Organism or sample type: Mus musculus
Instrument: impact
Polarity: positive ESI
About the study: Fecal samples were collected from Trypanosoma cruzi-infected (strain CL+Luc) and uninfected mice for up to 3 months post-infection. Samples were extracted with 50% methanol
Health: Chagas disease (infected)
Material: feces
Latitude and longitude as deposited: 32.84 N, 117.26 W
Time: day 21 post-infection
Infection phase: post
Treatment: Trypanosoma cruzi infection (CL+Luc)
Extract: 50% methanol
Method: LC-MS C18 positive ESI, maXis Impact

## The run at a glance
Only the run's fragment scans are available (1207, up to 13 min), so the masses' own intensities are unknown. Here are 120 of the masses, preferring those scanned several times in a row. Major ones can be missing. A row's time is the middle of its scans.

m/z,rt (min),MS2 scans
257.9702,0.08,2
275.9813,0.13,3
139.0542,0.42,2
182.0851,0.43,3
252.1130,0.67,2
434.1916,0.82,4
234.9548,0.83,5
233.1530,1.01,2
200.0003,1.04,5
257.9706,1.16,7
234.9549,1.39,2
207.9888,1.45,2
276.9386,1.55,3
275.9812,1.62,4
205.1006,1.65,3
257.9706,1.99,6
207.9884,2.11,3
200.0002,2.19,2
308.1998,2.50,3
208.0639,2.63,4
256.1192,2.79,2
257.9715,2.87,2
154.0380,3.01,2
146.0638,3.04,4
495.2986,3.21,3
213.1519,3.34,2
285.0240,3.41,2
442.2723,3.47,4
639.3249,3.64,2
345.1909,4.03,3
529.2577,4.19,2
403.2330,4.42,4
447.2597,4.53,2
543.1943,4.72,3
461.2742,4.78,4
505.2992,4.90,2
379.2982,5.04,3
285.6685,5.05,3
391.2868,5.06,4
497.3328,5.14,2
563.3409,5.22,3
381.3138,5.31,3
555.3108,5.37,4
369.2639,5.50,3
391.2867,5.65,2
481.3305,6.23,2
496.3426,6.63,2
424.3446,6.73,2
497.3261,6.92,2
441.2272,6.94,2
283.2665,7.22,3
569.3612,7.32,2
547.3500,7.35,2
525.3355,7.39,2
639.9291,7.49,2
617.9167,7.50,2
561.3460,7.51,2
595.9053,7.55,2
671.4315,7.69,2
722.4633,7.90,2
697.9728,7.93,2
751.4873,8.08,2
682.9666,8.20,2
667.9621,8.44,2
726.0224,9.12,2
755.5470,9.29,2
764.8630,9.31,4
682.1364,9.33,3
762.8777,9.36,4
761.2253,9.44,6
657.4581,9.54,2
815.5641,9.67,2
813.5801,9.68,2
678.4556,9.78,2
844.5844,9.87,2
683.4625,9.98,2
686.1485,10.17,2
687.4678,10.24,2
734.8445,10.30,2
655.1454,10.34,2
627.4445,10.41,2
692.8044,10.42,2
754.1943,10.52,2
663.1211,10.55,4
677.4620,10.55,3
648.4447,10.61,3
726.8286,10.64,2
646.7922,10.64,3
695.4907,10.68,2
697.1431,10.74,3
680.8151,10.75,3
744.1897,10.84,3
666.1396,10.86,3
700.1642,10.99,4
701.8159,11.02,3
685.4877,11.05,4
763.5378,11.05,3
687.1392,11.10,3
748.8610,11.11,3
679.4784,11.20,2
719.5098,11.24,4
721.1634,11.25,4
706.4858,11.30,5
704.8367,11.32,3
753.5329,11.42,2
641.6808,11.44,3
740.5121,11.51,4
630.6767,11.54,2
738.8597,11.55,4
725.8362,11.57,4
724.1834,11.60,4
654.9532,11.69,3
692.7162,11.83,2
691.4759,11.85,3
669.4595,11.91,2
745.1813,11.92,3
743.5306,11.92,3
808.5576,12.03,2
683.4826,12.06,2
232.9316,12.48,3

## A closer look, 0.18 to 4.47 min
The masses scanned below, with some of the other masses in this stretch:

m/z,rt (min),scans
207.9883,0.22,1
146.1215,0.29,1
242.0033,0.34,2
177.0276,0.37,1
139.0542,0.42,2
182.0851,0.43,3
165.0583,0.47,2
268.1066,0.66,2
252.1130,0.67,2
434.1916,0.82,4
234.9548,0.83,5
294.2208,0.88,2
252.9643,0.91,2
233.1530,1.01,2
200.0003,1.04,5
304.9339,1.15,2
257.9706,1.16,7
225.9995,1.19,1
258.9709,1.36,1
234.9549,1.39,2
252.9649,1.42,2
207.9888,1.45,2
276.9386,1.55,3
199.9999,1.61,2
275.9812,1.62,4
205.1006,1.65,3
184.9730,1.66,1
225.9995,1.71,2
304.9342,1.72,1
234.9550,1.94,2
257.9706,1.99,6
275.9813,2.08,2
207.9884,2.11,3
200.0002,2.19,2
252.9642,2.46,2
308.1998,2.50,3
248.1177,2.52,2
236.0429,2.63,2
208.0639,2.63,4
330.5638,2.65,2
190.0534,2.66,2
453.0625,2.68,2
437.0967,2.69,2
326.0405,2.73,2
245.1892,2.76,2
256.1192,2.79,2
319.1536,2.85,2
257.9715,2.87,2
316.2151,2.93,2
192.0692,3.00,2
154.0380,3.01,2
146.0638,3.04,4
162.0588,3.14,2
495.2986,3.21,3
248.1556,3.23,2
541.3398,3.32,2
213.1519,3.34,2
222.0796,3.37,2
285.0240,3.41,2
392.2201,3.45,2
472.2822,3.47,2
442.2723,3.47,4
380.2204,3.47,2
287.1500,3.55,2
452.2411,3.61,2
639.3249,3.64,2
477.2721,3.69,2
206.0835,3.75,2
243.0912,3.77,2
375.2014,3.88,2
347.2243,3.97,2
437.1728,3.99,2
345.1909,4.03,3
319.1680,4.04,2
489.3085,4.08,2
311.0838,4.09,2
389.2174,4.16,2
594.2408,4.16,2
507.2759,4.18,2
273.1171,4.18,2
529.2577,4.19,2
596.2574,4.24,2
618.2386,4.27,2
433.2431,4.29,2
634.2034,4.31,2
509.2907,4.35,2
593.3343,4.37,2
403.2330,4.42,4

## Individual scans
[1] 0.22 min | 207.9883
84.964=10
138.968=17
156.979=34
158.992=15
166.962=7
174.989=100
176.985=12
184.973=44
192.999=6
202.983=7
Reads as inorganic or metal-containing ion. Confidence 0.80.

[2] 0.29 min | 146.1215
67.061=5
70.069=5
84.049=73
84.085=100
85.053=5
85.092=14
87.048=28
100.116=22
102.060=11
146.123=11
Losses from the precursor: CH2O2 to 100.116, C3H9N to 87.048.

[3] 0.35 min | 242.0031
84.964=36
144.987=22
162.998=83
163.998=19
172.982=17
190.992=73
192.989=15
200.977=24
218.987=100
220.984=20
Reads as inorganic or metal-containing ion. Confidence 0.80.

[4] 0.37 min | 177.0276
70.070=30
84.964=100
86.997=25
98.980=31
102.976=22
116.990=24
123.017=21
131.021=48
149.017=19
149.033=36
Losses from the precursor: CO to 149.033, CH2O2 to 131.021, C6H6 to 98.980.

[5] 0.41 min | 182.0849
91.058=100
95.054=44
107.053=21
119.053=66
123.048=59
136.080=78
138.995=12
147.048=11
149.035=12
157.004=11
Losses from the precursor: H2O + NH3 to 147.048, CH2O2 to 136.080, C2H5NO2 to 107.053. Formula candidates: C6H16NO3S+, score 0.60. The first would be C6H15NO3S as [M+H]+. If C6H16NO3S+: fragments: 147.048 C6H11O2S+, 136.080 C5H14NOS+, 123.048 C4H11O2S+, 119.053 C5H11OS+, 107.053 C4H11OS+, 91.058 C4H11S+.

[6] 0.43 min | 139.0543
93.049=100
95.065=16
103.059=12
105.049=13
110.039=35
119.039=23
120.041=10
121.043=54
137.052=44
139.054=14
Losses from the precursor: H2O to 121.043, CO2 to 95.065, CH2O2 to 93.049.

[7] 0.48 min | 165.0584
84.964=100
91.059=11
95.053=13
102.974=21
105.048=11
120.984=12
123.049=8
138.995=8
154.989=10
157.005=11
Reads as inorganic or metal-containing ion. This scan alone may not settle the call. Confidence 0.65.

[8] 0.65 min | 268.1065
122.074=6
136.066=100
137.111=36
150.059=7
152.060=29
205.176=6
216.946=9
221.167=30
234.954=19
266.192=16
Ion formula probably C10H14N5O4+. This scan alone may not settle the call. Much of the strong signal is not assigned to this ion.

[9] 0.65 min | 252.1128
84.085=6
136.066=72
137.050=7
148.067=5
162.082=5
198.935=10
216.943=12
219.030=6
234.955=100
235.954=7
Ion formula probably C10H14N5O3+. This scan alone may not settle the call. Much of the strong signal is not assigned to this ion.

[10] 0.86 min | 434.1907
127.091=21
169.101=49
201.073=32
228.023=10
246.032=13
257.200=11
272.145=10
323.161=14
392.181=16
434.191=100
Ion C17H32N5O4S2+, likely [M+H]+ of C17H31N5O4S2; structure open. This scan alone may not settle the call. Confidence 0.80.
Assigned peaks:
- m/z 434.191 precursor
- m/z 392.181 C15H30N5O3S2+
- m/z 323.161 C12H27N4O2S2+
- m/z 272.145 C12H22N3O2S+
- m/z 169.101 C13H13+

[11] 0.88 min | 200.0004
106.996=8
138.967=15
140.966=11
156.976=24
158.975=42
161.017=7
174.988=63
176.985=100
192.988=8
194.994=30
Reads as inorganic or metal-containing ion. Confidence 0.80.

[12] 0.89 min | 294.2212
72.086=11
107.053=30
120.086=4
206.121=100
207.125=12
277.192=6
Ion formula probably C16H28N3O2+. This scan alone may not settle the call. Much of the strong signal is not assigned to this ion.

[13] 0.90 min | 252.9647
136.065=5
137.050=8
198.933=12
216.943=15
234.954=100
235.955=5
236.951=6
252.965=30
Reads as inorganic or metal-containing ion. Confidence 0.80.

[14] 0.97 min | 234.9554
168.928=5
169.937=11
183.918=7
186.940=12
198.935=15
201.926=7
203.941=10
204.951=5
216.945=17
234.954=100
Reads as inorganic or metal-containing ion. Confidence 0.80.

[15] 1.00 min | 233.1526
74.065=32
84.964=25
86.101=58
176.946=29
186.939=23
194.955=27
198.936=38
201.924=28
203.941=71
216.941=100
The ion is C10H21N2O4+. This scan alone may not settle the call. Much of the strong signal is not assigned to this ion.

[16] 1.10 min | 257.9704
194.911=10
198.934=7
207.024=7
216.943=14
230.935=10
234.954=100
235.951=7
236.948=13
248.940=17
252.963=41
Reads as inorganic or metal-containing ion. Confidence 0.80.

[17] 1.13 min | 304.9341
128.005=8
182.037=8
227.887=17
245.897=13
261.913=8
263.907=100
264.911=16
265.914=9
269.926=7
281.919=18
Reads as inorganic or metal-containing ion. Confidence 0.80.

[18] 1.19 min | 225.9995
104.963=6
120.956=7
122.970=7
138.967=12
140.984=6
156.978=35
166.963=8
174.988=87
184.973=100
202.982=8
Reads as inorganic or metal-containing ion. Confidence 0.80.

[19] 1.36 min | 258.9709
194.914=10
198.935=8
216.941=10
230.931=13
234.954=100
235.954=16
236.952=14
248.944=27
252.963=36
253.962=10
Reads as inorganic or metal-containing ion. Confidence 0.80.

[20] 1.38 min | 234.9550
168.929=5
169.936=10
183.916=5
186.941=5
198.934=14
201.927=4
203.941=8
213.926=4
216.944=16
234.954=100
Reads as inorganic or metal-containing ion. Confidence 0.80.

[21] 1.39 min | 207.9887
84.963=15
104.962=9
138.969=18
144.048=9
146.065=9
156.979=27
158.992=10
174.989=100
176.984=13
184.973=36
Reads as inorganic or metal-containing ion. Confidence 0.80.

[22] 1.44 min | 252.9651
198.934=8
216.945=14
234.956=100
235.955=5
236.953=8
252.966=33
Reads as inorganic or metal-containing ion. Confidence 0.80.

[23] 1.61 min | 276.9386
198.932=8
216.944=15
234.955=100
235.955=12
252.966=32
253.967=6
Reads as inorganic or metal-containing ion. Confidence 0.80.

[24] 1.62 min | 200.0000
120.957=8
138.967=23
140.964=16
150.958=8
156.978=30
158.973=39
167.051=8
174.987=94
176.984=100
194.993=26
Reads as inorganic or metal-containing ion. Confidence 0.80.

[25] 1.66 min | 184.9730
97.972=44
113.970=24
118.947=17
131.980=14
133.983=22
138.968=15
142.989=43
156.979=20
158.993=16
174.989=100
Reads as inorganic or metal-containing ion. Confidence 0.80.

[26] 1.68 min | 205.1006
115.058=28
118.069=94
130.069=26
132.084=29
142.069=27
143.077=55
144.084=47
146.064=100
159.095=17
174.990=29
Ion C11H13N2O2+, likely [M+H]+ of C11H12N2O2; structure open. Much of the strong signal is not assigned to this ion.

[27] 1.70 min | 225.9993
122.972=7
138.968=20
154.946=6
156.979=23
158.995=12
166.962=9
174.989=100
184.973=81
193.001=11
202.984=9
Reads as inorganic or metal-containing ion. Confidence 0.80.

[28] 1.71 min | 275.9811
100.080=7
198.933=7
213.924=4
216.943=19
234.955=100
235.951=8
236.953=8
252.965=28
Reads as inorganic or metal-containing ion. Confidence 0.80.

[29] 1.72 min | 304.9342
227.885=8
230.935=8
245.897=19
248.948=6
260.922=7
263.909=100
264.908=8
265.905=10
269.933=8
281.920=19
Reads as inorganic or metal-containing ion. Confidence 0.80.

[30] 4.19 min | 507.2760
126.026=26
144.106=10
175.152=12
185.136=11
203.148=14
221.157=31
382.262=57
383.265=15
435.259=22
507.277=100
Ion formula probably C23H43N2O8S+. Confidence 0.51.
Assigned peaks:
- m/z 507.277 precursor
- m/z 435.259 C20H39N2O6S+
- m/z 221.157 C11H25O2S+
- m/z 203.148 C11H23OS+
- m/z 185.136 C11H21S+

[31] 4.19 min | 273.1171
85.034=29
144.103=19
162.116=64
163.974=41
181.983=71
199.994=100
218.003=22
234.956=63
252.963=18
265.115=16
Not annotated.

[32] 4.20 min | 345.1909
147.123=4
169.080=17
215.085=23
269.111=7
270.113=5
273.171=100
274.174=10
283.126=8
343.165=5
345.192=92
Ion C15H30NaO7+, likely [M+Na]+ of C15H30O7; structure open. This scan alone may not settle the call. Confidence 0.84.
Structure candidates for C15H30O7 [M+Na]+, most likely first:
- CCCCOCCOCCOCCOCCOCCC(=O)O 39%
- CC(O)COC(C)COC(C)COC(C)COCCC(=O)O 7%
- something else 54%

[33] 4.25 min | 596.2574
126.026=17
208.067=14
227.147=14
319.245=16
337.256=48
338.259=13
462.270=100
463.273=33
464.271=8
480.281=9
[M+H]+ of C26H45NO10S2; a weak lead is 3-Sulfocholyltaurine, CC(CCC(=O)NCCS(=O)(=O)O)C1CCC2C3C(O)CC4CC(OS(=O)(=O)O)CCC4(C)C3CC(O)C12C or something close to it. Confidence 0.53. Likely class: Steroids and steroid derivatives.
Assigned peaks:
- m/z 227.147 C13H23OS+
Structure candidates for C26H45NO10S2 [M+H]+, most likely first:
- 3-Sulfocholyltaurine, CC(CCC(=O)NCCS(=O)(=O)O)C1CCC2C3C(O)CC4CC(OS(=O)(=O)O)CCC4(C)C3CC(O)C12C 40%
- CC(CCC(=O)NCCS(=O)(=O)O)C1CCC2C3C(OS(=O)(=O)O)CC4CC(O)CCC4(C)C3CC(O)C12C 13%
- CC(CCC(=O)NCCS(=O)(=O)O)C1CCC2C3C(OS(=O)(=O)O)C(O)C4CC(O)CCC4(C)C3CCC12C 6%
- something else 41%

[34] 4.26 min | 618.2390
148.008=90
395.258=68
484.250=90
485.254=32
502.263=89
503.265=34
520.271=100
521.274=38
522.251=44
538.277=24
Appears at about the same time as scan 33, and together they fit one molecule, C26H45NO10S2, as [M+H]+ there and [M+Na]+ here. So this ion is probably C26H45NNaO10S2+.
Assigned peaks:
- m/z 148.008 C4H6NO3S+

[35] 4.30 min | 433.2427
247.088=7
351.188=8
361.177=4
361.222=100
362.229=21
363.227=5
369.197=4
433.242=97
Ion C19H38NaO9+, likely [M+Na]+ of C19H38O9; structure open. Confidence 0.71.
Structure candidates for C19H38O9 [M+Na]+, most likely first:
- CCCCOCCOCCOCCOCCOCCOCCOCCC(=O)O 23%
- something else 77%

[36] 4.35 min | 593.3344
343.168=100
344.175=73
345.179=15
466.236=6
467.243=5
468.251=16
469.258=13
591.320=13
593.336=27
Ion C33H45N4O6+, likely [M+H]+ of C33H44N4O6; structure open. Confidence 0.88.
Assigned peaks:
- m/z 593.336 precursor
- m/z 469.258 C28H37O6+
- m/z 468.251 C26H34N3O5+
- m/z 467.243 C28H35O6+
Structure candidates for C33H44N4O6 [M+H]+, most likely first:
- CCC1=C(C)C(=O)NC1CC1=NC(=Cc2[nH]c(CC3NC(=O)C(CC)C3C)c(C)c2CCC(=O)O)C(CCC(=O)O)=C1C (in silico) 12%
- CCC=C(C)C(Cc1[nH]c(C=C2N=C(CC3NC(=O)C(C)=C3CC)C(C)=C2CCC(=O)O)c(CCC(=O)O)c1C)NC=O 4%
- something else 84%

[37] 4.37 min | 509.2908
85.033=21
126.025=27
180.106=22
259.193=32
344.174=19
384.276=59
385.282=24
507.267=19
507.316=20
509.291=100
Ion C23H45N2O8S+, likely [M+H]+ of C23H44N2O8S; structure open. This scan alone may not settle the call. Confidence 0.88.
Assigned peaks:
- m/z 509.291 precursor
- m/z 384.276 C21H38NO5+
- m/z 259.193 C14H27O4+
- m/z 180.106 C7H18NO2S+
Structure candidates for C23H44N2O8S [M+H]+, most likely first:
- C[N+](C)(C)CC(CC(=O)[O-])OC(=O)CCCCCCCCCCCCC(=O)NCCS(=O)(=O)O (in silico) 18%
- something else 82%

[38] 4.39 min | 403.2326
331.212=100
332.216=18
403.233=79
Ion C18H36NaO8+, likely [M+Na]+ of C18H36O8; structure open. Confidence 0.85.

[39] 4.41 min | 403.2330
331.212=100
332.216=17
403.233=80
Ion C18H36NaO8+, likely [M+Na]+ of C18H36O8; structure open. Confidence 0.85.

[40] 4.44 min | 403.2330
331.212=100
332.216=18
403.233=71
Ion C18H36NaO8+, likely [M+Na]+ of C18H36O8; structure open. Confidence 0.85.

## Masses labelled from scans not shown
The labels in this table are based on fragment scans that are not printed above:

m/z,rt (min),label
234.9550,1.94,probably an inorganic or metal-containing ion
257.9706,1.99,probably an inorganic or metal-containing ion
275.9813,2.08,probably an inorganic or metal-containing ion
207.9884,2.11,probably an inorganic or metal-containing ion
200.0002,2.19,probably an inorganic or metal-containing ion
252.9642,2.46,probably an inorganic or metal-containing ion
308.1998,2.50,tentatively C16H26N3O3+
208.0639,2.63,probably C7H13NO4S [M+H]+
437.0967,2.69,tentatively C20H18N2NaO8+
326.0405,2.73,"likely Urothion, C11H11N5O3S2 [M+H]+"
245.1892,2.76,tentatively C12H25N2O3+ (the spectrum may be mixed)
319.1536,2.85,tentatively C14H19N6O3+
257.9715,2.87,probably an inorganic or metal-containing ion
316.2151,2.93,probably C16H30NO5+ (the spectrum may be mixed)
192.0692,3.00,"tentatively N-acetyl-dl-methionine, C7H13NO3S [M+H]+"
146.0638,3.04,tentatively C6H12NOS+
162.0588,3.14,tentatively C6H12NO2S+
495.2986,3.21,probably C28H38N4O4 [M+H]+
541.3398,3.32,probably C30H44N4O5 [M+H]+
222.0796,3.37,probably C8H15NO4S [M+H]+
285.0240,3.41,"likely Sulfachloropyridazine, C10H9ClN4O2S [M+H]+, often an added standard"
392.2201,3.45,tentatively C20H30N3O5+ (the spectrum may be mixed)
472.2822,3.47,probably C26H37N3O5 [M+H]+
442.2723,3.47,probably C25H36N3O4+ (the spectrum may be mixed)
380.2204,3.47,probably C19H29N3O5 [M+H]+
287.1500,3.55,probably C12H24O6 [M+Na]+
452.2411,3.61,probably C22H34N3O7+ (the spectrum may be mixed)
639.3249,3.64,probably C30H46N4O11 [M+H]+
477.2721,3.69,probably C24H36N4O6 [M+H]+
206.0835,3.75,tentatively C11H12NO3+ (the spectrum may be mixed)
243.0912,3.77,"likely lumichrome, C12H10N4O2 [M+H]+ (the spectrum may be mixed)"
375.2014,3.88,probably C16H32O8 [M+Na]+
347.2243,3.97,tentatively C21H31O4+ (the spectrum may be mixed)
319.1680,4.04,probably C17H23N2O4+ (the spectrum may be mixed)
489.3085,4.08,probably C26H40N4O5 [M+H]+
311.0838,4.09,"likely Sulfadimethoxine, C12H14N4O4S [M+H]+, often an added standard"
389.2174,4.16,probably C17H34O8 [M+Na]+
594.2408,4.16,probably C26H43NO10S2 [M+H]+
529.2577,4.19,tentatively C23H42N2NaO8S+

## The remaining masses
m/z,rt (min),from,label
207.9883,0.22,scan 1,probably an inorganic or metal-containing ion
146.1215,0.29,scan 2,unassigned
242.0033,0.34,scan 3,probably an inorganic or metal-containing ion
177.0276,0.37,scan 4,unassigned
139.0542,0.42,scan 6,unassigned
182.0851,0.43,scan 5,unassigned
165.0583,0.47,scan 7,probably an inorganic or metal-containing ion
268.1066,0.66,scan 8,tentatively C10H14N5O4+ (the spectrum may be mixed)
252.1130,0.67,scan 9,tentatively C10H14N5O3+ (the spectrum may be mixed)
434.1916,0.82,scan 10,probably C17H31N5O4S2 [M+H]+
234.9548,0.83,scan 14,probably an inorganic or metal-containing ion
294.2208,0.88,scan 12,tentatively C16H28N3O2+ (the spectrum may be mixed)
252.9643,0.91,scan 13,probably an inorganic or metal-containing ion
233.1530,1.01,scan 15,probably C10H21N2O4+ (the spectrum may be mixed)
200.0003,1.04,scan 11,probably an inorganic or metal-containing ion
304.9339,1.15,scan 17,probably an inorganic or metal-containing ion
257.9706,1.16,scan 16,probably an inorganic or metal-containing ion
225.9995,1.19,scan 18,probably an inorganic or metal-containing ion
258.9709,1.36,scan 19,probably an inorganic or metal-containing ion
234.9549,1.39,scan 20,probably an inorganic or metal-containing ion
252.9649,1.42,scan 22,probably an inorganic or metal-containing ion
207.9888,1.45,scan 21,probably an inorganic or metal-containing ion
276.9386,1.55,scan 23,probably an inorganic or metal-containing ion
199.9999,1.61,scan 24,probably an inorganic or metal-containing ion
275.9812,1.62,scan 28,probably an inorganic or metal-containing ion
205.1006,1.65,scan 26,probably C11H12N2O2 [M+H]+ (the spectrum may be mixed)
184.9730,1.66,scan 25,probably an inorganic or metal-containing ion
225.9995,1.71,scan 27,probably an inorganic or metal-containing ion
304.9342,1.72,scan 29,probably an inorganic or metal-containing ion
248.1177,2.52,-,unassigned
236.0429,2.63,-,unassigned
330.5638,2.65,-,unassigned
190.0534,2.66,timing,probably [M+H-H2O]+ of the molecule that gives 208.0639 (C7H13NO4S)
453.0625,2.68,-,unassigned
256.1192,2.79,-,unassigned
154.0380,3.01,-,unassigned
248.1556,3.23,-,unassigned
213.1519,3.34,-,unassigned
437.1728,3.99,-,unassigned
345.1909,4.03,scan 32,probably C15H30O7 [M+Na]+
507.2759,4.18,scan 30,tentatively C23H43N2O8S+
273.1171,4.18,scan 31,unassigned
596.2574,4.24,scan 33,"tentatively 3-Sulfocholyltaurine or an isomer, C26H45NO10S2 [M+H]+"
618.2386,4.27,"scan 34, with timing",probably [M+Na]+ of the molecule that gives 596.2574 (tentatively 3-Sulfocholyltaurine or an isomer)
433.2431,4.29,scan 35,probably C19H38O9 [M+Na]+
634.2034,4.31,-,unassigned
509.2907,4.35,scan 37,probably C23H44N2O8S [M+H]+
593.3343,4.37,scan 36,probably C33H44N4O6 [M+H]+
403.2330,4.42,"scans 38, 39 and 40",probably C18H36O8 [M+Na]+

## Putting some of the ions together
- At 2.63 min, 2 masses probably come from one molecule, C7H13NO4S: 208.0639 [M+H]+ and 190.0534 [M+H-H2O]+.
- At 4.24 min, 2 masses probably come from one molecule, tentatively 3-Sulfocholyltaurine or an isomer (C26H45NO10S2): 596.2574 [M+H]+ and 618.2386 [M+Na]+.